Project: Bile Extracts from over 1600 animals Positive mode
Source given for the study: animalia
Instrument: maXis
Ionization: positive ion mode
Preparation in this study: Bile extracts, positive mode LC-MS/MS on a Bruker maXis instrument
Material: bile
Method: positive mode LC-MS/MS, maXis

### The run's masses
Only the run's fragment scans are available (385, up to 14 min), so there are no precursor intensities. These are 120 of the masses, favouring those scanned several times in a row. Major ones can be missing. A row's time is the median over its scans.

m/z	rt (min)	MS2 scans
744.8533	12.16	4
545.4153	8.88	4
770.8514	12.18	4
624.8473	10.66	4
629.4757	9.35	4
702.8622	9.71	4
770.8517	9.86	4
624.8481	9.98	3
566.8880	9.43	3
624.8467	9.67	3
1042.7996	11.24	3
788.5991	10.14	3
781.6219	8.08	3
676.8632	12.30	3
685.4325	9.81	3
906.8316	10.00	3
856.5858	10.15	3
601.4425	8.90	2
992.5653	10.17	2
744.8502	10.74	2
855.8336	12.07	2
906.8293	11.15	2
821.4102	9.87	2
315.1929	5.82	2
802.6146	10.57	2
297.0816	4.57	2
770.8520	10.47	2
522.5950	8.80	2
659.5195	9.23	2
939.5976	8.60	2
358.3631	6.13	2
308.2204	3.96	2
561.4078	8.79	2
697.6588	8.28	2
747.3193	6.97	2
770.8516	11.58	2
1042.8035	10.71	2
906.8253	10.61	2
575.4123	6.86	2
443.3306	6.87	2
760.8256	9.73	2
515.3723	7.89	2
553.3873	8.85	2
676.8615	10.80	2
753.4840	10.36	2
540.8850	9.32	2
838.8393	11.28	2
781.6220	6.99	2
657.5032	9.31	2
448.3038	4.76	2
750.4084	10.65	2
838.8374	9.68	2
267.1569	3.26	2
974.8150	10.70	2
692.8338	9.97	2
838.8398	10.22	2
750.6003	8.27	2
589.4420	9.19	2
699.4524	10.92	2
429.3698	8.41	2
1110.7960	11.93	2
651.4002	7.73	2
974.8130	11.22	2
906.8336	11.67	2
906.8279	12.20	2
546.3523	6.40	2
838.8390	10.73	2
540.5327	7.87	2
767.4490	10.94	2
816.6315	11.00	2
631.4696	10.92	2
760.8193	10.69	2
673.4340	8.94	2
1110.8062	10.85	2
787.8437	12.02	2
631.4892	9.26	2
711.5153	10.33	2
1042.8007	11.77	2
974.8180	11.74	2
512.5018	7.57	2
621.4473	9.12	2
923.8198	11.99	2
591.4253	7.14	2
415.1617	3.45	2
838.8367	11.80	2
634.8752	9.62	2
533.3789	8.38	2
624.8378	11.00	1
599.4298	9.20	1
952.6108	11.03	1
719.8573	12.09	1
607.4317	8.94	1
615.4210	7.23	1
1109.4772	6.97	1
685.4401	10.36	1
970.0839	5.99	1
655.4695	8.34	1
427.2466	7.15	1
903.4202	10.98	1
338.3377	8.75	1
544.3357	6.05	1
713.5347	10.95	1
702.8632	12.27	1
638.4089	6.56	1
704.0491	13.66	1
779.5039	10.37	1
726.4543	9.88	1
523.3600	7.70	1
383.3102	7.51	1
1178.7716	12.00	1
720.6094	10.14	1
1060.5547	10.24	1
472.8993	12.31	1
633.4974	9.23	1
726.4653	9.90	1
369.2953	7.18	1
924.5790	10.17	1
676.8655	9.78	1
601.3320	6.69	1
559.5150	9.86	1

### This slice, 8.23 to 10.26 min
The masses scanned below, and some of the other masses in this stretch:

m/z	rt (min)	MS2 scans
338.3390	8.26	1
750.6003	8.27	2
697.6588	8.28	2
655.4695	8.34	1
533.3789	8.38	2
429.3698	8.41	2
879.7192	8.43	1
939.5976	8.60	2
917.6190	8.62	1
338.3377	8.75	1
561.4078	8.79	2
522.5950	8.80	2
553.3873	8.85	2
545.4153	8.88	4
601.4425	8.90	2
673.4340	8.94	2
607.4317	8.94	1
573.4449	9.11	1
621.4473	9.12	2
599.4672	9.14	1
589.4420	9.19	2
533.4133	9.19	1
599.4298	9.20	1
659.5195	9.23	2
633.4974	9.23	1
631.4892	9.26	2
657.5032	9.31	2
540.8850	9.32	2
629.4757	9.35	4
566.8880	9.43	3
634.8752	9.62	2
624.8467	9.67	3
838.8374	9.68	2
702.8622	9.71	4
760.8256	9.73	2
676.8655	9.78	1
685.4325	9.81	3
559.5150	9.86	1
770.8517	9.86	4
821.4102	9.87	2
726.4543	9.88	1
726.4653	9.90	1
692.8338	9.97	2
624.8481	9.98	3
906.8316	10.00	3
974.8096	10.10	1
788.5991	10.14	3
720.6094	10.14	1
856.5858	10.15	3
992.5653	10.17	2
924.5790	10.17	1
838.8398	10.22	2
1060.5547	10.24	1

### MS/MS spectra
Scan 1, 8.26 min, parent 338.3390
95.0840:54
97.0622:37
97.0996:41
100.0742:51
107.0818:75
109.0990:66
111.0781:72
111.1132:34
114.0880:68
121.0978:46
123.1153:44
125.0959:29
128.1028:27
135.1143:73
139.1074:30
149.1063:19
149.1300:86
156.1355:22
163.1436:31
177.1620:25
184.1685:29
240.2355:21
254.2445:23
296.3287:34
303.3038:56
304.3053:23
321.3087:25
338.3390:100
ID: Composition C22H44NO+; not identified further. This scan alone may not settle the call. Much of the strong signal is not assigned to this ion.

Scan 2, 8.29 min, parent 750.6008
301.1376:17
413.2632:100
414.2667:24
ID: Tentatively the lipid HexCer 35:0;O4 (C41H81NO10, [M+H]+). What was isolated is the M+2 isotope of that ion. Confidence 0.55.

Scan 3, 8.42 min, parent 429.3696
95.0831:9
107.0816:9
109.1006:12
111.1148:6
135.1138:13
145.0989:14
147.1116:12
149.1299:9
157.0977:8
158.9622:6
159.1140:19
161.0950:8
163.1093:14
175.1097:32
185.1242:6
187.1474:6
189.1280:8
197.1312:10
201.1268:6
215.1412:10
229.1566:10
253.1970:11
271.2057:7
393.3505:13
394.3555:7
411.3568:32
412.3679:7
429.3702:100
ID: Composition C29H49O2+; not identified further. This scan alone may not settle the call.

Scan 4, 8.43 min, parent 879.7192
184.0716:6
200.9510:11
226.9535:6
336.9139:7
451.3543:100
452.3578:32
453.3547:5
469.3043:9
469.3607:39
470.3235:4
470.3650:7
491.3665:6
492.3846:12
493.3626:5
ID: Best ion formula, uncertain: C58H96NaO4+. Confidence 0.88. Class: Steroids and steroid derivatives.
Peaks:
  m/z 453.3547 C34H45+
  m/z 469.3043 C31H42NaO2+
  m/z 469.3607 C29H50NaO3+

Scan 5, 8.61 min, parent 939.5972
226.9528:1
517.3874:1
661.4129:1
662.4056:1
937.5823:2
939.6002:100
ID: Best ion formula, uncertain: C51H88O13P+. This scan alone may not settle the call.

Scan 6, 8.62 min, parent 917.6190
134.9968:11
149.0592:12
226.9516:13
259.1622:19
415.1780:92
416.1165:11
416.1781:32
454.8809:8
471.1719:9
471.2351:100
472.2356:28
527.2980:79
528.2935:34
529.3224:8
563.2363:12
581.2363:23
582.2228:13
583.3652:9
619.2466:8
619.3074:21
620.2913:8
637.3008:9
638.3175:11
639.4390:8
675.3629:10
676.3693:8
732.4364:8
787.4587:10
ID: Tentatively CC(C)(C)c1cc(CCC(=O)OCC(CO)(COC(=O)CCc2cc(C(C)(C)C)c(O)c(C(C)(C)C)c2)COC(=O)CCc2cc(C(C)(C)C)c(O)c(C(C)(C)C)c2)cc(C(C)(C)C)c1O (C56H84O10, [M+H]+). This scan alone may not settle the call. Confidence 0.68.
Chance of each structure for C56H84O10 [M+H]+:
  CC(C)(C)c1cc(CCC(=O)OCC(CO)(COC(=O)CCc2cc(C(C)(C)C)c(O)c(C(C)(C)C)c2)COC(=O)CCc2cc(C(C)(C)C)c(O)c(C(C)(C)C)c2)cc(C(C)(C)C)c1O: 68%
  other: 32%
Peaks:
  m/z 149.0592 C9H9O2+
  m/z 415.1780 C23H27O7+
  m/z 527.2980 C31H43O7+
  m/z 581.2363 C32H37O10+
  m/z 583.3652 C35H51O7+
  m/z 637.3008 C36H45O10+
  m/z 639.4390 C43H59O4+

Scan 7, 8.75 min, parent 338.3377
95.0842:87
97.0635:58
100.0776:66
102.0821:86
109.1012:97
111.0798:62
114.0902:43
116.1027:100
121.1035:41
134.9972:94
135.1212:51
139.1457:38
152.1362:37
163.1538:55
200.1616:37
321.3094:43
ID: Composition C22H44NO+; not identified further. This scan alone may not settle the call. Much of the strong signal is not assigned to this ion.

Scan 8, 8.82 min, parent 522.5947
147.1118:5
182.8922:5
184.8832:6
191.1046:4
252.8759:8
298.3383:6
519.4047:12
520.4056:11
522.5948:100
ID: Best ion formula, uncertain: C36H76N+.

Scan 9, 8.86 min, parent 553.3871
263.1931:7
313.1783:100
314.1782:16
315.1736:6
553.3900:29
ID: Ion C30H58NaO5S+, likely [M+Na]+ of C30H58O5S; structure open. Confidence 0.71.
Chance of each structure for C30H58O5S [M+Na]+:
  Didodecyl 3,3'-sulphinylbispropionate, CCCCCCCCCCCCOC(=O)CC[S+]([O-])CCC(=O)OCCCCCCCCCCCC: 37%
  other: 63%
Peaks:
  m/z 313.1783 C15H30NaO3S+
  m/z 553.3900 precursor

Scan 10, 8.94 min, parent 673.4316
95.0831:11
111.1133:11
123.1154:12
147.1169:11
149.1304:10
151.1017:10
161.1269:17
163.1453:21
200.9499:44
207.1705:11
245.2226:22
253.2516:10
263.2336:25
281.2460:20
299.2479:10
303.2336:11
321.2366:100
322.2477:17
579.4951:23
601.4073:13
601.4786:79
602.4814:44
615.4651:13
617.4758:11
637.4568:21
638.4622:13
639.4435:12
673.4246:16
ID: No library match. No formula scored well. Precursor loses H2S to 639.4435, HCl to 637.4568. Small ions: 147.1169 C11H15+.

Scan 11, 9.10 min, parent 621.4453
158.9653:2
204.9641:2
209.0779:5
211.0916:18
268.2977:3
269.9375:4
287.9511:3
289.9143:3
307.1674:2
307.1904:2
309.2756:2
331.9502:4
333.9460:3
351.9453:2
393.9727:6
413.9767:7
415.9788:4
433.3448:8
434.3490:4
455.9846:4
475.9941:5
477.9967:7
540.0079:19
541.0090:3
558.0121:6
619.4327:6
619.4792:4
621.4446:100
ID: Best ion formula, uncertain: C38H62NaO5+. Another ion of the same compound would help confirm this.

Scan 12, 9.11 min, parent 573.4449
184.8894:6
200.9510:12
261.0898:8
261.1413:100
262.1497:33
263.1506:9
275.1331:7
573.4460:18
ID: Best ion formula, uncertain: C34H62NaO5+. This scan alone may not settle the call. Much of the strong signal is not assigned to this ion.

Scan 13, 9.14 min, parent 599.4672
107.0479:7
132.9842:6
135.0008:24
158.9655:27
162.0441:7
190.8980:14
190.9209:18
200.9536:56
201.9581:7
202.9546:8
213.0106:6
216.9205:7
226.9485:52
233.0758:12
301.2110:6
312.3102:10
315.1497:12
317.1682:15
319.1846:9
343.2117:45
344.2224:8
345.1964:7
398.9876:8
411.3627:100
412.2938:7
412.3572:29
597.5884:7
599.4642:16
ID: Best ion formula, uncertain: C38H63O5+. This scan alone may not settle the call. Much of the strong signal is not assigned to this ion.

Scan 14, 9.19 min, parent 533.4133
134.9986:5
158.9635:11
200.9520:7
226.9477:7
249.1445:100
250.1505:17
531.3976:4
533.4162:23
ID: Best ion formula, uncertain: C31H58NaO5+. Confidence 0.60.
Peaks:
  m/z 249.1445 C13H22NaO3+
  m/z 533.4162 precursor

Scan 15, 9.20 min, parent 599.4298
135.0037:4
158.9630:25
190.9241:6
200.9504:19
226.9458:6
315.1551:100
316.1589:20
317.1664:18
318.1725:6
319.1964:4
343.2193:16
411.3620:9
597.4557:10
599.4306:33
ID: Best ion formula, uncertain: C35H60NaO6+. Another ion of the same compound would help confirm this. Confidence 0.72.
Peaks:
  m/z 135.0037 C5H4NaO3+
  m/z 315.1551 C17H24NaO4+
  m/z 599.4306 precursor

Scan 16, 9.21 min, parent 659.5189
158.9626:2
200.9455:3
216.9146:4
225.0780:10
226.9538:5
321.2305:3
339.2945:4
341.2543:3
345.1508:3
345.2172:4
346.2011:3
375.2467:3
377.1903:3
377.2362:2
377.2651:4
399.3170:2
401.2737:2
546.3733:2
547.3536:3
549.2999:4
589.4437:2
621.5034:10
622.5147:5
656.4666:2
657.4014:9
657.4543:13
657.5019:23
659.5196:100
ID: Composition C39H72NaO6+; not identified further. This scan alone may not settle the call.

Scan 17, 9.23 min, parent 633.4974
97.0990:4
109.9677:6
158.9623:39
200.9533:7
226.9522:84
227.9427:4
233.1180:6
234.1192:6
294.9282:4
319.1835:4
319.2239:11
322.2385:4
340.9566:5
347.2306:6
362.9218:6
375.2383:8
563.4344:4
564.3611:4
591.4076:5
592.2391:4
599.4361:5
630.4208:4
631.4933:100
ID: Best ion formula, uncertain: C37H68NaO6+. What was isolated is the M+2 isotope of that ion.

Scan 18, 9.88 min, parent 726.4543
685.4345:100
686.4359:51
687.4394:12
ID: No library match. Ranked ion formulas (unconfirmed): C42H64NO9+ 0.10.

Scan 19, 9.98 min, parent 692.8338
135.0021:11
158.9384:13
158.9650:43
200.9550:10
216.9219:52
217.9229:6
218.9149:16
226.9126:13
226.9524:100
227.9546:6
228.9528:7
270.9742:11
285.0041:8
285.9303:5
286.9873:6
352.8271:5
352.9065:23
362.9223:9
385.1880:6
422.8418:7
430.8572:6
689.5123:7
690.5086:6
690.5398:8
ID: Likely inorganic or metal-containing ion. Confidence 0.80.

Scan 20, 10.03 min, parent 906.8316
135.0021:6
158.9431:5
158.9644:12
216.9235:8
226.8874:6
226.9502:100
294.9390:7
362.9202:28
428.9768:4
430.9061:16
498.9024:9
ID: Likely salt cluster ion. This scan alone may not settle the call. Confidence 0.87.

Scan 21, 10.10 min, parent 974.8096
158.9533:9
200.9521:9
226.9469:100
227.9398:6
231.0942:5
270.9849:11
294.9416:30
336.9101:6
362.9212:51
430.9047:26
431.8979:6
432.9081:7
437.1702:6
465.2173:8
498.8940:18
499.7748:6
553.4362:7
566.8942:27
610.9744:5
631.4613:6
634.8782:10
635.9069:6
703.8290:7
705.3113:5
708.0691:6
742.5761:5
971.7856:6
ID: Best ion formula, uncertain: C63H108NO6+. This scan alone may not settle the call. Much of the strong signal is not assigned to this ion.

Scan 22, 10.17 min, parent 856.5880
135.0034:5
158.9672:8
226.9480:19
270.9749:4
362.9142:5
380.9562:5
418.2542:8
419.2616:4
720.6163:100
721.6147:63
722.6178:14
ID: Tentatively the lipid PC 40:6 (C48H84NO8P, [M+Na]+). Another ion of the same compound would help confirm this. Confidence 0.65.
Peaks:
  m/z 721.6147 C46H82NaO4+

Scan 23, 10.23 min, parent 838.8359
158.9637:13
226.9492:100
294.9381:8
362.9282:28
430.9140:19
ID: Likely salt cluster ion. Confidence 0.89.

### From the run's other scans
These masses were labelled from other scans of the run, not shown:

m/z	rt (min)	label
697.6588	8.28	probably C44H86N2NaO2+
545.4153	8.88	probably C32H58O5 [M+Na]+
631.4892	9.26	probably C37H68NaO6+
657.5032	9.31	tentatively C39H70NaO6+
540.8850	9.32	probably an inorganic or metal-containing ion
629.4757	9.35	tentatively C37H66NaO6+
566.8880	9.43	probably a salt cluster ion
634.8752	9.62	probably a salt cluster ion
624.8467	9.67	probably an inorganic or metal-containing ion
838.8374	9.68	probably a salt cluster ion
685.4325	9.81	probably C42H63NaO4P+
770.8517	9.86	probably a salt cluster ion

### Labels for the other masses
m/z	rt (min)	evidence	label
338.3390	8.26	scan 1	probably C22H44NO+ (the spectrum may be mixed)
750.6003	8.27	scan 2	perhaps an isotope peak of C41H82NO10+
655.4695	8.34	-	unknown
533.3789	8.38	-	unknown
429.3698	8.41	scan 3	probably C29H49O2+
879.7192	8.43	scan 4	tentatively C58H96NaO4+
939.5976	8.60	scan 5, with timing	tentatively C51H88O13P+, though it may just be [M+Na]+ of the molecule that gives 917.6190 (C56H84O10), usually a lab contaminant
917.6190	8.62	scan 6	tentatively CC(C)(C)c1cc(CCC(=O)OCC(CO)(COC(=O)CCc2cc(C(C)(C)C)c(O)c(C(C)(C)C)c2)COC(=O)CCc2cc(C(C)(C)C)c(O)c(C(C)(C)C)c2)cc(C(C)(C)C)c1O, C56H84O10 [M+H]+, usually a lab contaminant
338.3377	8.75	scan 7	probably C22H44NO+ (the spectrum may be mixed)
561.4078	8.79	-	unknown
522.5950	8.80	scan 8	tentatively C36H76N+
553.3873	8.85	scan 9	probably C30H58O5S [M+Na]+
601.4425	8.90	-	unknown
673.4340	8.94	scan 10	unknown
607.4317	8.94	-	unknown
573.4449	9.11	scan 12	tentatively C34H62NaO5+ (the spectrum may be mixed)
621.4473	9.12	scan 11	tentatively C38H62NaO5+
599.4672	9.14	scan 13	tentatively C38H63O5+ (the spectrum may be mixed)
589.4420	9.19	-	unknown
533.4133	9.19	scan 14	tentatively C31H58NaO5+
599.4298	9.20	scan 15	tentatively C35H60NaO6+
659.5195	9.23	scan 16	probably C39H72NaO6+
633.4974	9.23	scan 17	perhaps an isotope peak of C37H68NaO6+
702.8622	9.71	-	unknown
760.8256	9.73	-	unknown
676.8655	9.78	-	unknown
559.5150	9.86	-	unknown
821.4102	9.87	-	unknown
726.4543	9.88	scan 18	unknown
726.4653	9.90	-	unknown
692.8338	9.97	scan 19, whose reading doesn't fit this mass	unknown
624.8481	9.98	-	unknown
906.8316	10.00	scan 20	probably a salt cluster ion
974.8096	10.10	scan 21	tentatively C63H108NO6+ (the spectrum may be mixed)
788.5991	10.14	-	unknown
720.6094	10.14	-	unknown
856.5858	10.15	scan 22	tentatively PC 40:6, C48H84NO8P [M+Na]+
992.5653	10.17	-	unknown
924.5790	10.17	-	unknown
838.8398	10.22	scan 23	probably a salt cluster ion
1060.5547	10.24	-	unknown